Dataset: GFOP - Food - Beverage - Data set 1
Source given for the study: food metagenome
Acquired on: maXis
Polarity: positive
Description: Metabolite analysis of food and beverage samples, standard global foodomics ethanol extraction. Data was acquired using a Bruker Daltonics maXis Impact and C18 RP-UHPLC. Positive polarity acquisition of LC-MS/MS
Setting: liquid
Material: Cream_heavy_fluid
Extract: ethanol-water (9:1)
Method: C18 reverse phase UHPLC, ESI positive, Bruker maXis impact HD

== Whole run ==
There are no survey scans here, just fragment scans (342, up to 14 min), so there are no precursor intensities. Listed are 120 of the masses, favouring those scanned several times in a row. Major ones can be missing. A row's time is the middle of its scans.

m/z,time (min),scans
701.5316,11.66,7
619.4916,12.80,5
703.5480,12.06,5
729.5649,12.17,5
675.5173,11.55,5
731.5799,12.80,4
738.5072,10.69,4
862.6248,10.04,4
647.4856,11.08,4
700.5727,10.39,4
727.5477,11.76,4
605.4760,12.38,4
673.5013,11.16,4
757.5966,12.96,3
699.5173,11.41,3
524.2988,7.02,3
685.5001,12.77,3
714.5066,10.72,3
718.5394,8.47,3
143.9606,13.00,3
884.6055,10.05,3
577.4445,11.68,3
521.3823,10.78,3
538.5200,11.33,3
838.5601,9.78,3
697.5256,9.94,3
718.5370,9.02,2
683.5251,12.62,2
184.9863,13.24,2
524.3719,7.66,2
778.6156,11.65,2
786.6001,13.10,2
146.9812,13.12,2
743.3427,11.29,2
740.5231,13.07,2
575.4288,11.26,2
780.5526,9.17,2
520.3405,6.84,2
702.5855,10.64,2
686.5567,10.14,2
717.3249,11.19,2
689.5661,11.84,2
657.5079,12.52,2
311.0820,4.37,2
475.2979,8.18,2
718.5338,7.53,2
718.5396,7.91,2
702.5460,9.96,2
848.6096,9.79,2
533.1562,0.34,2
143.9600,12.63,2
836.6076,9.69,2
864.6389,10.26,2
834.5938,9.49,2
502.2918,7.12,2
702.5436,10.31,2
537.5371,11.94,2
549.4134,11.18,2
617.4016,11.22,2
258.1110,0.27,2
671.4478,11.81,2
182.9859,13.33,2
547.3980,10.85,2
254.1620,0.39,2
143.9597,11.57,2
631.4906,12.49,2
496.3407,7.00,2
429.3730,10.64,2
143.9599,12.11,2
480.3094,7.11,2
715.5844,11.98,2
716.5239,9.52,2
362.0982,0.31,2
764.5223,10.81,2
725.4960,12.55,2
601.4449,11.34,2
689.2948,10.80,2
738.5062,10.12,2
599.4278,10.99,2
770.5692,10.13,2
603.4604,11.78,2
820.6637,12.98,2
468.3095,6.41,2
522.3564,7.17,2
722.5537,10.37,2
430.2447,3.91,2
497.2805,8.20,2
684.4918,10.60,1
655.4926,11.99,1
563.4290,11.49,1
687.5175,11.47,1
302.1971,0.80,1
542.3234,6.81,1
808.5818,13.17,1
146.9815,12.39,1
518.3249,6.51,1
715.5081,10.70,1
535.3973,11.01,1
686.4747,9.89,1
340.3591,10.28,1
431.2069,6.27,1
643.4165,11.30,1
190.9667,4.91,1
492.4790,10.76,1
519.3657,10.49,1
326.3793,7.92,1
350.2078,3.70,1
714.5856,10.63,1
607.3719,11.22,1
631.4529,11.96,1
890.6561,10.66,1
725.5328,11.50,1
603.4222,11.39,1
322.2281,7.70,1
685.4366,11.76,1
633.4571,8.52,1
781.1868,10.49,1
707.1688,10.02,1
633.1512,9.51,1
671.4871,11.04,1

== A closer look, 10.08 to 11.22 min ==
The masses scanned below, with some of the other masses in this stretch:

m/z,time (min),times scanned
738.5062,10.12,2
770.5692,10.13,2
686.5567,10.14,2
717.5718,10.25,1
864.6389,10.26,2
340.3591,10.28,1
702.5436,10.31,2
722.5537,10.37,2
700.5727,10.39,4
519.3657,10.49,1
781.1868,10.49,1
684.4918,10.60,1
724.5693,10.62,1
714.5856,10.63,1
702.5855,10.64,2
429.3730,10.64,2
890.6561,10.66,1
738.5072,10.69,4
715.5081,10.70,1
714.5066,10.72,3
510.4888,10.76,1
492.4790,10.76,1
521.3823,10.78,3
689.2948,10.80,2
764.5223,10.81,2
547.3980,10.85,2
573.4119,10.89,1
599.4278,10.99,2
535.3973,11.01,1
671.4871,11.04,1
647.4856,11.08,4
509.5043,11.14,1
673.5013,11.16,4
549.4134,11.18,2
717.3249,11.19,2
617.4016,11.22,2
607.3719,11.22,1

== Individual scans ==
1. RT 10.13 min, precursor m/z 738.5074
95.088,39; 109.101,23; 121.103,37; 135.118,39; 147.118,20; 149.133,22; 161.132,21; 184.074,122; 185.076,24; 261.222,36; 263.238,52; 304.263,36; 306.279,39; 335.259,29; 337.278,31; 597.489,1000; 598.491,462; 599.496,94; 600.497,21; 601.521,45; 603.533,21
Ion formula C41H73NO8P+; adduct and structure open.

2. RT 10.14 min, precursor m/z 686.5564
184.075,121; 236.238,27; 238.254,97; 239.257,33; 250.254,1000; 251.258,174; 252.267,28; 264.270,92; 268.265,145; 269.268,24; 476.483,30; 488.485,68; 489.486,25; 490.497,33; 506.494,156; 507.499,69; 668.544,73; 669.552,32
A weak lead: HexCer 33:1;O2, C39H75NO8, [M+H]+. (p = 0.56).
Peaks: 238.254: C16H32N+ | 250.254: C17H32N+ | 264.270: C18H34N+ | 268.265: C17H34NO+ | 488.485: C33H62NO+ | 506.494: C33H64NO2+

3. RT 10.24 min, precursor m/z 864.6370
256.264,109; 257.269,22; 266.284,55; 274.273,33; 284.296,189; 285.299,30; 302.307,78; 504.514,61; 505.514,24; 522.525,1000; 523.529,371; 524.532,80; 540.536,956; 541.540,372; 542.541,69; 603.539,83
A weak lead: Hex2Cer 34:0;O2, C46H89NO13, [M+H]+. (p = 0.63).
Peaks: 256.264: C16H34NO+ | 284.296: C18H38NO+ | 302.307: C18H40NO2+ | 522.525: C34H68NO2+ | 540.536: C34H70NO3+

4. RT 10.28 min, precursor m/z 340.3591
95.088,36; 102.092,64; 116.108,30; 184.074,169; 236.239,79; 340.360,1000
Fragments with one fitting formula: 116.108 C6H14NO+, 102.092 C5H12NO+. No confident formula. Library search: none.

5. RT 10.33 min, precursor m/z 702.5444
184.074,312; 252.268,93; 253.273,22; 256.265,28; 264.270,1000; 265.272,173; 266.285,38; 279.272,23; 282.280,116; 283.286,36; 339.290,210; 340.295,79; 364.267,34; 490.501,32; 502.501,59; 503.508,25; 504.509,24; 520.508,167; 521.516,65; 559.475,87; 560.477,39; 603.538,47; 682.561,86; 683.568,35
Ion formula probably C39H77NO7P+. (p = 0.79). Likely class: Glycerophospholipids.
Peaks: 184.074: C5H15NO4P+ | 264.270: C18H34N+ | 282.280: C18H36NO+ | 339.290: C21H39O3+ | 502.501: C34H64NO+ | 559.475: C36H63O4+ | 603.538: C39H71O4+

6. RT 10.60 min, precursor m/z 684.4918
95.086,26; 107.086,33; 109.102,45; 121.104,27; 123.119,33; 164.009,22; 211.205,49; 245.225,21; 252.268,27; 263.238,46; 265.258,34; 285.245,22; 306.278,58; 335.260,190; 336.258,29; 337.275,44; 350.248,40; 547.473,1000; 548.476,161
No confident formula. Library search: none.

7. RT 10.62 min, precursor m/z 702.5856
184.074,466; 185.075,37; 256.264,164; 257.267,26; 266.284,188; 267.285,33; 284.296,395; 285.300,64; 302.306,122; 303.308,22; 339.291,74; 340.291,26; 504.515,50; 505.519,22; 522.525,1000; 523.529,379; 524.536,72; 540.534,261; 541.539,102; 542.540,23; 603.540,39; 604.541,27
Mass differences fit C6H10O5 to 540.534, C6H12O6 to 522.525. No confident formula. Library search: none.

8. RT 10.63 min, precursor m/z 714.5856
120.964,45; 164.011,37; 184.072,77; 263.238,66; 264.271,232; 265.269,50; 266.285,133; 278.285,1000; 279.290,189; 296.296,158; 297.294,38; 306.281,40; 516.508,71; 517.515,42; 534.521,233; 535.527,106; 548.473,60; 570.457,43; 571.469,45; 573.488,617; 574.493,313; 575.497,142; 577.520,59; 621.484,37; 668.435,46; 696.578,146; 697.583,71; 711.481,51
Mass differences fit H2O to 696.578, C6H12O6 to 534.521. No confident formula. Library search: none.

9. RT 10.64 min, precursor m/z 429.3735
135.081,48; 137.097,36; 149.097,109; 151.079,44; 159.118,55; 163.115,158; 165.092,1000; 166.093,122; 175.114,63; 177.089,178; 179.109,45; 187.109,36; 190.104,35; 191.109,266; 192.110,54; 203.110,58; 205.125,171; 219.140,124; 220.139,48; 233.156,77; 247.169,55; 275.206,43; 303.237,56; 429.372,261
Ion formula C29H49O2+; adduct and structure open. A better scan would help confirm this. (p = 0.95).
Peaks: 135.081: C9H11O+ | 149.097: C10H13O+ | 159.118: C12H15+ | 165.092: C10H13O2+ | 191.109: C12H15O2+ | 219.140: C14H19O2+ | 233.156: C15H21O2+ | 429.372: C29H49O2+ (precursor)

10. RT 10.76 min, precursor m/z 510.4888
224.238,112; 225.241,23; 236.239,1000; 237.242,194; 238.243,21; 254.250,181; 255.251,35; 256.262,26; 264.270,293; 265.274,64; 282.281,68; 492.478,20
A weak lead: Cer 32:1;O2, C32H63NO3, [M+H]+. (p = 0.61).
Peaks: 224.238: C15H30N+ | 236.239: C16H30N+ | 254.250: C16H32NO+ | 264.270: C18H34N+ | 282.281: C18H36NO+

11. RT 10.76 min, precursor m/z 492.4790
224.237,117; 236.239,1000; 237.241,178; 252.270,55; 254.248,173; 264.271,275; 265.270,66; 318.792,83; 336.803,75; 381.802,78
Appears at about the same time as scan 10, and the two masses fit one molecule, C32H63NO3, as [M+H]+ there and [M+H-H2O]+ here. A weak lead: Cer 32:1;O2, C32H63NO3, [M+H-H2O]+. (p = 0.65).
Peaks: 236.239: C16H30N+ | 252.270: C17H34N+ | 254.248: C16H32NO+ | 264.271: C18H34N+

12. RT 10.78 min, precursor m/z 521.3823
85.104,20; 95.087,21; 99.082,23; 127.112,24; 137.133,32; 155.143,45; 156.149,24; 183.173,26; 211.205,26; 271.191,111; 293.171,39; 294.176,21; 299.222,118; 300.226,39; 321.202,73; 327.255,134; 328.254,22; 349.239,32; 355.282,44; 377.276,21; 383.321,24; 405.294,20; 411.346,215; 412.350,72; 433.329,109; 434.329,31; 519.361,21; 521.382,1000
Ion formula probably C29H54NaO6+.
Peaks: 95.087: C7H11+ | 127.112: C8H15O+ | 137.133: C10H17+ | 155.143: C10H19O+ | 271.191: C15H27O4+ | 327.255: C19H35O4+ | 355.282: C19H40NaO4+ | 411.346: C23H48NaO4+ | 521.382: C29H54NaO6+ (precursor)

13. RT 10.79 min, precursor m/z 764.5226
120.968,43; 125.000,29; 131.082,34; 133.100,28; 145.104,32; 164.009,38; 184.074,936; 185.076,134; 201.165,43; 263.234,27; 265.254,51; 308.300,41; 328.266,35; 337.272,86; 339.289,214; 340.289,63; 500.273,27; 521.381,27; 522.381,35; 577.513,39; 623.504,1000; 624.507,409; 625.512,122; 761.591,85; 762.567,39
Ion formula C43H75NO8P+; adduct and structure open. (p = 0.99). Likely class: Glycerophospholipids.
Peaks: 184.074: C5H15NO4P+ | 201.165: C15H21+ | 265.254: C18H33O+ | 339.289: C21H39O3+

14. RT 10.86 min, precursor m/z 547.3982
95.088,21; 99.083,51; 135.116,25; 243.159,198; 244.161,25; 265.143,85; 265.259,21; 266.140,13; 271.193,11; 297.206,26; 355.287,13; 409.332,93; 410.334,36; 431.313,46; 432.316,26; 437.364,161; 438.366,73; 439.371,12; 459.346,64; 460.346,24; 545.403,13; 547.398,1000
Ion formula probably C31H56NaO6+.
Peaks: 265.143: C13H22NaO4+ | 271.193: C15H27O4+ | 355.287: C21H39O4+ | 459.346: C27H48NaO4+ | 547.398: C31H56NaO6+ (precursor)

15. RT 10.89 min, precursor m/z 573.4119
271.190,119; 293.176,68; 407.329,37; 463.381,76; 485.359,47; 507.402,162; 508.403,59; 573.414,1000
Ion formula C33H58NaO6+; adduct and structure open. (p = 0.91). Likely class: Glycerolipids. A better scan would help confirm this.
Peaks: 271.190: C13H28NaO4+ | 293.176: C17H25O4+ | 407.329: C27H44NaO+ | 463.381: C29H51O4+ | 573.414: C33H58NaO6+ (precursor)

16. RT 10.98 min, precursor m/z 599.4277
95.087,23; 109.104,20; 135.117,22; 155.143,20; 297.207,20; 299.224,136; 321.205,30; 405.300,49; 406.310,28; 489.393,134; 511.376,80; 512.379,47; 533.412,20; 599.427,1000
Fragments with one fitting formula: 135.117 C10H15+, 95.087 C7H11+. Candidate ion formulas, none certain: C32H59N2O8+ 0.20. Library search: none.

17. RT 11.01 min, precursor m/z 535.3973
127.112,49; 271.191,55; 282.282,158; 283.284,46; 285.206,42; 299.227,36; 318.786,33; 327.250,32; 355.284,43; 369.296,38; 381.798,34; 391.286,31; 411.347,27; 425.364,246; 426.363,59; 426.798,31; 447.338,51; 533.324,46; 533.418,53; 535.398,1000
Ion formula C30H56NaO6+; adduct and structure open. A better scan would help confirm this.

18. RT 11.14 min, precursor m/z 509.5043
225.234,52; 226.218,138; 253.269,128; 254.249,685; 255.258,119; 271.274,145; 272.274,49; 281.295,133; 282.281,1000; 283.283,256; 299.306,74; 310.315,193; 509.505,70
[M+H]+ of C32H64N2O2; a weak lead is N-[2-(tetradecanoylamino)ethyl]hexadecanamide, CCCCCCCCCCCCCCCC(=O)NCCNC(=O)CCCCCCCCCCCCC or something close to it. (p = 0.50). Likely class: Fatty Acyls.
Peaks: 225.234: C14H29N2+ | 226.218: C14H28NO+ | 254.249: C16H32NO+ | 282.281: C18H36NO+ | 299.306: C18H39N2O+ | 509.505: C32H65N2O2+ (precursor)

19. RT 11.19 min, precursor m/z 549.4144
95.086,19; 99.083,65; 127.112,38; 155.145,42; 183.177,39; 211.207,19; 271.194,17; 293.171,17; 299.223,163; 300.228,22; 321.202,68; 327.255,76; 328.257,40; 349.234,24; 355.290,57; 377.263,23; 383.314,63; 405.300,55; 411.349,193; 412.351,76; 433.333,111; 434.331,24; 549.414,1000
Ion formula probably C31H58NaO6+.
Peaks: 95.086: C7H11+ | 127.112: C8H15O+ | 155.145: C10H19O+ | 211.207: C14H27O+ | 299.223: C17H31O4+ | 327.255: C19H35O4+ | 383.314: C21H44NaO4+ | 405.300: C23H42NaO4+ | 433.333: C25H46NaO4+ | 549.414: C31H58NaO6+ (precursor)

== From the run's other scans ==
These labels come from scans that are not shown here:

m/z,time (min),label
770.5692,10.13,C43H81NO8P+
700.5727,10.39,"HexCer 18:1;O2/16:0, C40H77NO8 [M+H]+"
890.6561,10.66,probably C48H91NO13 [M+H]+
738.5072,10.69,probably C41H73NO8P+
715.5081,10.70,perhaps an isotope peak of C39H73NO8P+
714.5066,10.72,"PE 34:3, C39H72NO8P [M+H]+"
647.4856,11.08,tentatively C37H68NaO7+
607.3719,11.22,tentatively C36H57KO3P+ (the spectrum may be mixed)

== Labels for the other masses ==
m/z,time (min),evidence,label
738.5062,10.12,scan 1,probably C41H73NO8P+
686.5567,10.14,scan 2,"tentatively HexCer 33:1;O2, C39H75NO8 [M+H]+"
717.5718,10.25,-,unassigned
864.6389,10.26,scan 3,"tentatively Hex2Cer 34:0;O2, C46H89NO13 [M+H]+"
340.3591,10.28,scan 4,unassigned
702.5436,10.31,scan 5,tentatively C39H77NO7P+
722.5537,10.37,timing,probably [M+Na]+ of the molecule that gives 700.5727 (HexCer 18:1;O2/16:0)
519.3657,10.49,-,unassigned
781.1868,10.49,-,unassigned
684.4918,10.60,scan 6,unassigned
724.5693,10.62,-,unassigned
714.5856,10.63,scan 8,unassigned
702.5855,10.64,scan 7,unassigned
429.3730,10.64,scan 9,probably C29H49O2+
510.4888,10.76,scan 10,"tentatively Cer 32:1;O2, C32H63NO3 [M+H]+"
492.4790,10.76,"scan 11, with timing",probably [M+H-H2O]+ of the molecule that gives 510.4888 (tentatively Cer 32:1;O2)
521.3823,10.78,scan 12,tentatively C29H54NaO6+
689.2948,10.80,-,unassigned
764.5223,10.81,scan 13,C43H75NO8P+
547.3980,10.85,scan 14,tentatively C31H56NaO6+
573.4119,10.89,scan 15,probably C33H58NaO6+
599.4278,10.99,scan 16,unassigned
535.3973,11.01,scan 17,probably C30H56NaO6+
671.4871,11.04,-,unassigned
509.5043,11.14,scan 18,"tentatively N-[2-(tetradecanoylamino)ethyl]hexadecanamide or an isomer, C32H64N2O2 [M+H]+, usually a lab contaminant"
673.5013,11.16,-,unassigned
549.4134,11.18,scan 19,tentatively C31H58NaO6+
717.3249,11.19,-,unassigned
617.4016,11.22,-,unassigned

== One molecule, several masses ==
- At 10.39 min, 2 masses probably come from one molecule, HexCer 18:1;O2/16:0 (C40H77NO8): 700.5727 [M+H]+ and 722.5537 [M+Na]+.
- At 10.76 min, 2 masses probably come from one molecule, tentatively Cer 32:1;O2 (C32H63NO3): 510.4888 [M+H]+ and 492.4790 [M+H-H2O]+.